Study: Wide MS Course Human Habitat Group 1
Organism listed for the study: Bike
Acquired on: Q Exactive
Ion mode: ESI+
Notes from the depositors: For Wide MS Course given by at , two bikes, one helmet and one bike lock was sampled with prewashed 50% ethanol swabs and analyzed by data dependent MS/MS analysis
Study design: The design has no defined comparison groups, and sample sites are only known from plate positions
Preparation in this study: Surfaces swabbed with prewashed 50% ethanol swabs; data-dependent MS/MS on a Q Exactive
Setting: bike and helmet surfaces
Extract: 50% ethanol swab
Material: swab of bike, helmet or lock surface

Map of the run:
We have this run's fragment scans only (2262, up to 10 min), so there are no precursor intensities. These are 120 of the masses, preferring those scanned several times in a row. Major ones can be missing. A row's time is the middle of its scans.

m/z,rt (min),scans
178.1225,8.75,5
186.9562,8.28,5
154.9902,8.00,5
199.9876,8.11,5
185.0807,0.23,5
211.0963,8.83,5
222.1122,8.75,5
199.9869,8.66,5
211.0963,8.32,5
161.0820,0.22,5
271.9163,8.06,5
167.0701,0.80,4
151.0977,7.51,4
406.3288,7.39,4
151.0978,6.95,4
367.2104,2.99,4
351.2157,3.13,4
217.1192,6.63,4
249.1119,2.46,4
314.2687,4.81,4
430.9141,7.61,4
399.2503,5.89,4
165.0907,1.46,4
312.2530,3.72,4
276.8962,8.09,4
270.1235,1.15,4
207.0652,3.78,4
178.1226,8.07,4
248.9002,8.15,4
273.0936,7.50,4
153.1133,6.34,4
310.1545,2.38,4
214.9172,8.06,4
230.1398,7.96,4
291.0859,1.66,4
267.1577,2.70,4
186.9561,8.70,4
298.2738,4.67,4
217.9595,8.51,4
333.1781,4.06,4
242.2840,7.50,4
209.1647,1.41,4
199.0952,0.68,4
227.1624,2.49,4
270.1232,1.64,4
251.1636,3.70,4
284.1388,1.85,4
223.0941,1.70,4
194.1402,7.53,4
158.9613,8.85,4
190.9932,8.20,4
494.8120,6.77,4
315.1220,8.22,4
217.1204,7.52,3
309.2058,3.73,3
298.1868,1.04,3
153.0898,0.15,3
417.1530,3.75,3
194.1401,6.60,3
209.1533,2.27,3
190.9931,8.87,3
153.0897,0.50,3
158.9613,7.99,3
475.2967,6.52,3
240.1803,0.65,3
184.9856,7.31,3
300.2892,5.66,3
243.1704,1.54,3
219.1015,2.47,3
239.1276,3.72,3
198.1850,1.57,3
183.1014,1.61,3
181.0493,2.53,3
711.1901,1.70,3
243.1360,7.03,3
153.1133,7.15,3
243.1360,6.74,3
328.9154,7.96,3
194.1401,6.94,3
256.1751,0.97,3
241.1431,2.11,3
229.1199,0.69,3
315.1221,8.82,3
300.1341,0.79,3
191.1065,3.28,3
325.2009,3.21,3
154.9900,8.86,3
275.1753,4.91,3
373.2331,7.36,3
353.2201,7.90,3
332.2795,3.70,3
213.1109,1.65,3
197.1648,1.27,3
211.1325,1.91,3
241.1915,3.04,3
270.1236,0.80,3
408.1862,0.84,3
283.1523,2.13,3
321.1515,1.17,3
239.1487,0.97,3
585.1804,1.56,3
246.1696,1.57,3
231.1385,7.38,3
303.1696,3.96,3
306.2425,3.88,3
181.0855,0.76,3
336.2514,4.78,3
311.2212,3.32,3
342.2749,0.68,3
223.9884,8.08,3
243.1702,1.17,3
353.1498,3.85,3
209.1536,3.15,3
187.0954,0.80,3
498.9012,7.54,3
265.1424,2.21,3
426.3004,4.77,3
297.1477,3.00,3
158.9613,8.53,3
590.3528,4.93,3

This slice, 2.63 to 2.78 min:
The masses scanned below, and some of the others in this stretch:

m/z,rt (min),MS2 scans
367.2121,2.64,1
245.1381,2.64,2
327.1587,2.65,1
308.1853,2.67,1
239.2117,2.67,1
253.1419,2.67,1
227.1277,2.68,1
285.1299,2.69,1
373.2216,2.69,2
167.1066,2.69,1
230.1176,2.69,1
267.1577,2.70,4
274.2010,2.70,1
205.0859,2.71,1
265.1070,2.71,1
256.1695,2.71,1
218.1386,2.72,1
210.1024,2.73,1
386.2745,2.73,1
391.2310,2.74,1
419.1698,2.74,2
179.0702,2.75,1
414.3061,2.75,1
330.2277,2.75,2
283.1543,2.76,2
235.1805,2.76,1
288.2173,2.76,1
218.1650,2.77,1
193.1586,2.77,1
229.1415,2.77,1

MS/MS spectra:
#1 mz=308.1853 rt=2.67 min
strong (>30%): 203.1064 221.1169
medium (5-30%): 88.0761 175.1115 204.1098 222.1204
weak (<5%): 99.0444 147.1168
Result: Composition C17H26NO4+; not identified further.
Assigned peaks: 221.1169: C13H17O3+ (C4H9NO lost); 203.1064: C13H15O2+; 175.1115: C12H15O+; 147.1168: C11H15+; 99.0444: C5H7O2+

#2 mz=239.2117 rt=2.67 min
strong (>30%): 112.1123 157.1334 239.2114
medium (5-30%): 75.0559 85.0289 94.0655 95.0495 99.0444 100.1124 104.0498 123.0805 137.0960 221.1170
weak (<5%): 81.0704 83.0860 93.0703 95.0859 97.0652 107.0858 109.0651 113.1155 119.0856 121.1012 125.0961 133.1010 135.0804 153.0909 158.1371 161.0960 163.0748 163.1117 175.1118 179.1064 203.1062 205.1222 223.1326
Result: Tentative composition C14H27N2O+. The call may need more than this one scan.
Assigned peaks: 239.2114: C14H27N2O+ (precursor); 157.1334: C8H17N2O+ (C6H10 lost); 137.0960: C9H13O+; 125.0961: C8H13O+; 123.0805: C8H11O+; 121.1012: C9H13+; 119.0856: C9H11+; 112.1123: C7H14N+; 109.0651: C7H9O+; 107.0858: C8H11+; 104.0498: C7H6N+; 100.1124: C6H14N+; 97.0652: C6H9O+; 95.0859: C7H11+; 95.0495: C6H7O+; 94.0655: C6H8N+; 93.0703: C7H9+; 83.0860: C6H11+; 81.0704: C6H9+; 75.0559: C2H7N2O+

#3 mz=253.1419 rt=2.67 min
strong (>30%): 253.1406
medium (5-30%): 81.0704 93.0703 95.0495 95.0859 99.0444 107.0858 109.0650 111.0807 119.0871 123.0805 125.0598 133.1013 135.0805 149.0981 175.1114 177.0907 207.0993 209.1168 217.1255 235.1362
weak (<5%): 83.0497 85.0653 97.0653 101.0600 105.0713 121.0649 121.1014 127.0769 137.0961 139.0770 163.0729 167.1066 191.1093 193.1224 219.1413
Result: Mass differences fit C2H6O to 207.0993. Fragments with one fitting formula: 137.0961 C9H13O+, 135.0805 C9H11O+, 133.1013 C10H13+, 125.0598 C7H9O2+, 123.0805 C8H11O+, 121.1014 C9H13+, 121.0649 C8H9O+, 111.0807 C7H11O+, 109.0650 C7H9O+, 107.0858 C8H11+, 101.0600 C5H9O2+, 99.0444 C5H7O2+, 97.0653 C6H9O+, 95.0859 C7H11+, 95.0495 C6H7O+, 93.0703 C7H9+, 85.0653 C5H9O+, 83.0497 C5H7O+, 81.0704 C6H9+. No confident formula. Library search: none.

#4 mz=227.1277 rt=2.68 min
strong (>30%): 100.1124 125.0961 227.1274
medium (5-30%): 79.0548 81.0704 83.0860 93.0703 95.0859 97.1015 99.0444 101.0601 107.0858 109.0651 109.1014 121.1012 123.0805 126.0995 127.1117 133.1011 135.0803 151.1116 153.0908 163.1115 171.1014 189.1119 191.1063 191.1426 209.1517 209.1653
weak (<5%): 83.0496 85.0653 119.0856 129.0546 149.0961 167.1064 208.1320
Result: C12H19O4+; most likely C12H18O4 as [M+H]+. No structure assigned.
Assigned peaks: 227.1274: C12H19O4+ (precursor); 191.1063: C12H15O2+ (2 H2O lost); 189.1119: C9H17O4+ (C3H2 lost); 171.1014: C9H15O3+ (C3H4O lost); 167.1064: C10H15O2+ (C2H4O2 lost); 163.1115: C11H15O+ (CH2O2 + H2O lost); 153.0908: C9H13O2+ (C3H6O2 lost); 151.1116: C10H15O+ (C2H4O3 lost); 149.0961: C10H13O+ (C2H6O3 lost); 135.0803: C9H11O+ (C3H8O3 lost); 133.1011: C10H13+ (C2H6O4 lost); 129.0546: C6H9O3+ (C6H10O lost); 127.1117: C8H15O+; 125.0961: C8H13O+; 123.0805: C8H11O+; 121.1012: C9H13+; 119.0856: C9H11+; 109.1014: C8H13+; 109.0651: C7H9O+; 107.0858: C8H11+; 101.0601: C5H9O2+; 99.0444: C5H7O2+; 97.1015: C7H13+; 95.0859: C7H11+; 93.0703: C7H9+; 85.0653: C5H9O+; 83.0860: C6H11+; 83.0496: C5H7O+; 81.0704: C6H9+; 79.0548: C6H7+

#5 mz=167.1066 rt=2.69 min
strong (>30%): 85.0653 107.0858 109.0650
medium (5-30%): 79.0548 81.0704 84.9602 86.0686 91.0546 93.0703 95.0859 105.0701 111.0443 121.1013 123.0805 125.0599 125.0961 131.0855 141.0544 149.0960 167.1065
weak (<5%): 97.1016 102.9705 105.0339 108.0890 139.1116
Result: Composition C10H15O2+; not identified further.
Assigned peaks: 167.1065: C10H15O2+ (precursor); 149.0960: C10H13O+ (H2O lost); 139.1116: C9H15O+ (CO lost); 131.0855: C10H11+ (2 H2O lost); 125.0961: C8H13O+ (C2H2O lost); 125.0599: C7H9O2+ (C3H6 lost); 123.0805: C8H11O+ (C2H4O lost); 121.1013: C9H13+ (CH2O2 lost); 111.0443: C6H7O2+ (C4H8 lost); 109.0650: C7H9O+ (C3H6O lost); 107.0858: C8H11+ (C2H4O2 lost); 105.0701: C8H9+ (C2H6O2 lost); 105.0339: C7H5O+; 97.1016: C7H13+ (C3H2O2 lost); 95.0859: C7H11+ (C3H4O2 lost); 93.0703: C7H9+ (C3H6O2 lost); 91.0546: C7H7+ (C3H8O2 lost); 85.0653: C5H9O+ (C5H6O lost); 81.0704: C6H9+ (C4H6O2 lost); 79.0548: C6H7+ (C4H8O2 lost)

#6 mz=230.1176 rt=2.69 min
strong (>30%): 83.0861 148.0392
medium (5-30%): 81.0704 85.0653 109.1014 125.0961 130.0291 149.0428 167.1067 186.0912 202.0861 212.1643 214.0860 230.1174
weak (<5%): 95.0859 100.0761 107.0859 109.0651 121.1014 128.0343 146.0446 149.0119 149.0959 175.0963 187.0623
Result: C14H16NO2+; most likely C14H15NO2 as [M+H]+. No structure assigned.
Assigned peaks: 230.1174: C14H16NO2+ (precursor); 214.0860: C13H12NO2+ (CH4 lost); 202.0861: C12H12NO2+ (C2H4 lost); 186.0912: C12H12NO+ (C2H4O lost); 149.0959: C10H13O+ (C4H3NO lost); 148.0392: C8H6NO2+ (C6H10 lost); 125.0961: C8H13O+; 121.1014: C9H13+; 109.1014: C8H13+; 109.0651: C7H9O+; 107.0859: C8H11+; 100.0761: C5H10NO+; 95.0859: C7H11+; 85.0653: C5H9O+; 83.0861: C6H11+; 81.0704: C6H9+

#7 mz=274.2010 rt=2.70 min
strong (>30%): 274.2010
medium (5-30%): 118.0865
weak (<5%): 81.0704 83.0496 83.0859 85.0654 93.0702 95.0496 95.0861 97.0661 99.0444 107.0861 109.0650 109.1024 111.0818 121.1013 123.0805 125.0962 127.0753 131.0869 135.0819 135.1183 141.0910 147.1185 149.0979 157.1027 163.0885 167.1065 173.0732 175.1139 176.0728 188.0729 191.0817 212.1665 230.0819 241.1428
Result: Tentative composition C14H28NO4+.
Assigned peaks: 274.2010: C14H28NO4+ (precursor); 141.0910: C8H13O2+; 127.0753: C7H11O2+; 125.0962: C8H13O+; 123.0805: C8H11O+; 121.1013: C9H13+; 118.0865: C5H12NO2+; 109.0650: C7H9O+; 107.0861: C8H11+; 99.0444: C5H7O2+; 95.0861: C7H11+; 95.0496: C6H7O+; 93.0702: C7H9+; 85.0654: C5H9O+; 83.0859: C6H11+; 83.0496: C5H7O+; 81.0704: C6H9+

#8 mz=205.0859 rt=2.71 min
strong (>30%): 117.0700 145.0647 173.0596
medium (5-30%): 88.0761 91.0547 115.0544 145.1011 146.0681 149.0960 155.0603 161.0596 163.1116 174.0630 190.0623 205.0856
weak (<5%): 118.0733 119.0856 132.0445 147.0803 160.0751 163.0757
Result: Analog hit: Sinapyl alcohol | COc1cc(C=CCO)cc(OC)c1O | [M+H-H2O]+ | delta +12.0000 | +C. (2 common, 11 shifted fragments) Ion formula C12H13O3+. The scaffold is a hypothesis.
Assigned peaks: 205.0856: C12H13O3+ (precursor); 190.0623: C11H10O3+•; 173.0596: C11H9O2+ (CH4O lost); 161.0596: C10H9O2+ (C2H4O lost); 147.0803: C10H11O+ (C2H2O2 lost); 145.0647: C10H9O+ (C2H4O2 lost); 119.0856: C9H11+ (C3H2O3 lost); 117.0700: C9H9+ (C3H4O3 lost); 115.0544: C9H7+ (C3H6O3 lost); 91.0547: C7H7+

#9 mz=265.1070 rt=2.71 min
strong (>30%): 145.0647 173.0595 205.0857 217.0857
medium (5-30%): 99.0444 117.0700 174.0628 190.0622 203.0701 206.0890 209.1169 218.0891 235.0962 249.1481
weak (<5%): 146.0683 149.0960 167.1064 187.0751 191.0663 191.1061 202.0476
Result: Composition C14H17O5+; not identified further.
Assigned peaks: 235.0962: C13H15O4+ (CH2O lost); 217.0857: C13H13O3+ (CH4O2 lost); 209.1169: C12H17O3+ (C2O2 lost); 205.0857: C12H13O3+ (C2H4O2 lost); 203.0701: C12H11O3+ (C2H6O2 lost); 191.1061: C12H15O2+ (C2H2O3 lost); 190.0622: C11H10O3+•; 187.0751: C12H11O2+ (C2H6O3 lost); 173.0595: C11H9O2+ (C3H8O3 lost); 167.1064: C10H15O2+ (C4H2O3 lost); 149.0960: C10H13O+; 145.0647: C10H9O+; 117.0700: C9H9+; 99.0444: C5H7O2+
Candidates for C14H16O5 [M+H]+, with the chance of each: COC(=O)C=CC=Cc1cc(OC)c(O)c(OC)c1 (0.14); other (0.86)

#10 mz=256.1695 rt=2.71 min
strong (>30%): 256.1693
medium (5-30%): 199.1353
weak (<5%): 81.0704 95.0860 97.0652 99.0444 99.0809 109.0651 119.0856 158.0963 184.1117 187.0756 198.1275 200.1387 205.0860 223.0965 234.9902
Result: Composition C17H22NO+; not identified further.
Assigned peaks: 256.1693: C17H22NO+ (precursor); 199.1353: C14H17N+•; 198.1275: C14H16N+ (C3H6O lost); 184.1117: C13H14N+ (C4H8O lost); 158.0963: C11H12N+ (C6H10O lost); 119.0856: C9H11+; 109.0651: C7H9O+; 99.0809: C6H11O+; 97.0652: C6H9O+; 95.0860: C7H11+; 81.0704: C6H9+

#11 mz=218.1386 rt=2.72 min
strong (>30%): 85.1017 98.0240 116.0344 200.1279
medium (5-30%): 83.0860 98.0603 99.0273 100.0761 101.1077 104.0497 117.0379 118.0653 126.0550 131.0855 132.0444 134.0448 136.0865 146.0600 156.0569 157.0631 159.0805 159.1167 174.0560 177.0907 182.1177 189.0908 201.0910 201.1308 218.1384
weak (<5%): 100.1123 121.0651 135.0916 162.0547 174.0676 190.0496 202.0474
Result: Composition C10H20NO4+; not identified further.
Assigned peaks: 218.1384: C10H20NO4+ (precursor); 200.1279: C10H18NO3+ (H2O lost); 182.1177: C10H16NO2+ (2 H2O lost); 134.0448: C4H8NO4+ (C6H12 lost); 121.0651: C8H9O+; 118.0653: C8H8N+; 116.0344: C4H6NO3+; 104.0497: C7H6N+; 100.1123: C6H14N+; 100.0761: C5H10NO+; 98.0603: C5H8NO+; 98.0240: C4H4NO2+; 85.1017: C6H13+; 83.0860: C6H11+

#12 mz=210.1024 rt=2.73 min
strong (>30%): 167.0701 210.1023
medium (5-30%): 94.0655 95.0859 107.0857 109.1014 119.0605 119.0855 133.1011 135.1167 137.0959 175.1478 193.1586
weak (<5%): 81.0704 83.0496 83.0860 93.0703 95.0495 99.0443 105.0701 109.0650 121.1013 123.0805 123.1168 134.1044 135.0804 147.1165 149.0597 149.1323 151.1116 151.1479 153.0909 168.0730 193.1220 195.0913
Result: Fragments with one fitting formula: 149.1323 C11H17+, 135.1167 C10H15+, 135.0804 C9H11O+, 133.1011 C10H13+, 123.1168 C9H15+, 119.0855 C9H11+, 94.0655 C6H8N+, 93.0703 C7H9+, 81.0704 C6H9+. No confident formula. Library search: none.

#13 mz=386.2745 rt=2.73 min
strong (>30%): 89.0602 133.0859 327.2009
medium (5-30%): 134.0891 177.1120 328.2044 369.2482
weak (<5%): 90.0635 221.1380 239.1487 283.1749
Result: [M+NH4]+ of C17H36O8; best candidate, uncertain: CC(C)OCCOCCOCCOCCOCCOCCOCCO. Likely class: Organooxygen compounds.
Assigned peaks: 369.2482: C17H37O8+ (NH3 lost); 327.2009: C14H31O8+ (C3H9N lost); 283.1749: C12H27O7+; 239.1487: C10H23O6+; 177.1120: C8H17O4+; 133.0859: C6H13O3+; 89.0602: C4H9O2+
Candidates for C17H36O8 [M+NH4]+, with the chance of each: CC(C)OCCOCCOCCOCCOCCOCCOCCO (0.52); other (0.48)

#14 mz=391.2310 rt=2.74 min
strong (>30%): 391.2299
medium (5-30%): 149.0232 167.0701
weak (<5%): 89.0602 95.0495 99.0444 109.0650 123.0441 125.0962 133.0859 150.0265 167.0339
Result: Comes out with scan 13, and together they fit one molecule, C17H36O8, as [M+NH4]+ there and [M+Na]+ here. The ion is then C17H36NaO8+.

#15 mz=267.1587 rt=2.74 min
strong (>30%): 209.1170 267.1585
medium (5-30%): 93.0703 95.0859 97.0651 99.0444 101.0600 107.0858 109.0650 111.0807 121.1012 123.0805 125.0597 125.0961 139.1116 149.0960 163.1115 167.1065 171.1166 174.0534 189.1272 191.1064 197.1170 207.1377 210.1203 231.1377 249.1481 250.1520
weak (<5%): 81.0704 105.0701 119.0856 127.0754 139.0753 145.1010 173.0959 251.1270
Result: Composition C15H23O4+; not identified further.
Assigned peaks: 267.1585: C15H23O4+ (precursor); 251.1270: C14H19O4+ (CH4 lost); 249.1481: C15H21O3+ (H2O lost); 231.1377: C15H19O2+ (2 H2O lost); 209.1170: C12H17O3+ (C3H6O lost); 207.1377: C13H19O2+ (C2H4O2 lost); 197.1170: C11H17O3+ (C4H6O lost); 191.1064: C12H15O2+ (C3H8O2 lost); 189.1272: C13H17O+ (C2H6O3 lost); 173.0959: C12H13O+; 171.1166: C13H15+; 167.1065: C10H15O2+; 163.1115: C11H15O+; 149.0960: C10H13O+; 145.1010: C11H13+; 139.1116: C9H15O+; 139.0753: C8H11O2+; 127.0754: C7H11O2+; 125.0961: C8H13O+; 125.0597: C7H9O2+; 123.0805: C8H11O+; 121.1012: C9H13+; 119.0856: C9H11+; 111.0807: C7H11O+; 109.0650: C7H9O+; 107.0858: C8H11+; 105.0701: C8H9+; 101.0600: C5H9O2+; 99.0444: C5H7O2+; 97.0651: C6H9O+; 95.0859: C7H11+; 93.0703: C7H9+; 81.0704: C6H9+

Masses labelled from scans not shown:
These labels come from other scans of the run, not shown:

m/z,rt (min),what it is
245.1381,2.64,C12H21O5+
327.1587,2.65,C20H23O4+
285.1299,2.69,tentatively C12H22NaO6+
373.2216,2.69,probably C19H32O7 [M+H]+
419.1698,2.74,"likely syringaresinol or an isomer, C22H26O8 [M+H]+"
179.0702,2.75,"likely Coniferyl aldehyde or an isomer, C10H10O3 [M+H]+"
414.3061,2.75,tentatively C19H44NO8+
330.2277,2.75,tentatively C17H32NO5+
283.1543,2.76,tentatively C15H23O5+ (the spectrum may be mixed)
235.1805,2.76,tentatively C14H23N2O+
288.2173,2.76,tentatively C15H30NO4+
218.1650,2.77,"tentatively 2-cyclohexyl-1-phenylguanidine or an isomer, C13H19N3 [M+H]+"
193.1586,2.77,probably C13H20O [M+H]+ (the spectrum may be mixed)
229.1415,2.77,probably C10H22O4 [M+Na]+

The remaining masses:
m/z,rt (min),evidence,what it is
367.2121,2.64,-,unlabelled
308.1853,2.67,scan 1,C17H26NO4+
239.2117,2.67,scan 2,tentatively C14H27N2O+
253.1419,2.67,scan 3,unlabelled
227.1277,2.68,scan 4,probably C12H18O4 [M+H]+
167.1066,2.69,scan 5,C10H15O2+
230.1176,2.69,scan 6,probably C14H15NO2 [M+H]+
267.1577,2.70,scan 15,C15H23O4+
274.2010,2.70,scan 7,tentatively C14H28NO4+
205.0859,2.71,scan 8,C12H13O3+
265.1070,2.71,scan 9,C14H17O5+
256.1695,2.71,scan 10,C17H22NO+
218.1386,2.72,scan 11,C10H20NO4+
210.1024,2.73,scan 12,unlabelled
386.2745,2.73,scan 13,"tentatively CC(C)OCCOCCOCCOCCOCCOCCOCCO, C17H36O8 [M+NH4]+, usually a lab contaminant"
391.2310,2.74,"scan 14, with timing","probably [M+Na]+ of the molecule that gives 386.2745 (tentatively CC(C)OCCOCCOCCOCCOCCOCCOCCO), usually a lab contaminant"

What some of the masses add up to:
- At 2.73 min, 2 masses probably come from one molecule, tentatively CC(C)OCCOCCOCCOCCOCCOCCOCCO (C17H36O8), usually a lab contaminant: 386.2745 [M+NH4]+ and 391.2310 [M+Na]+.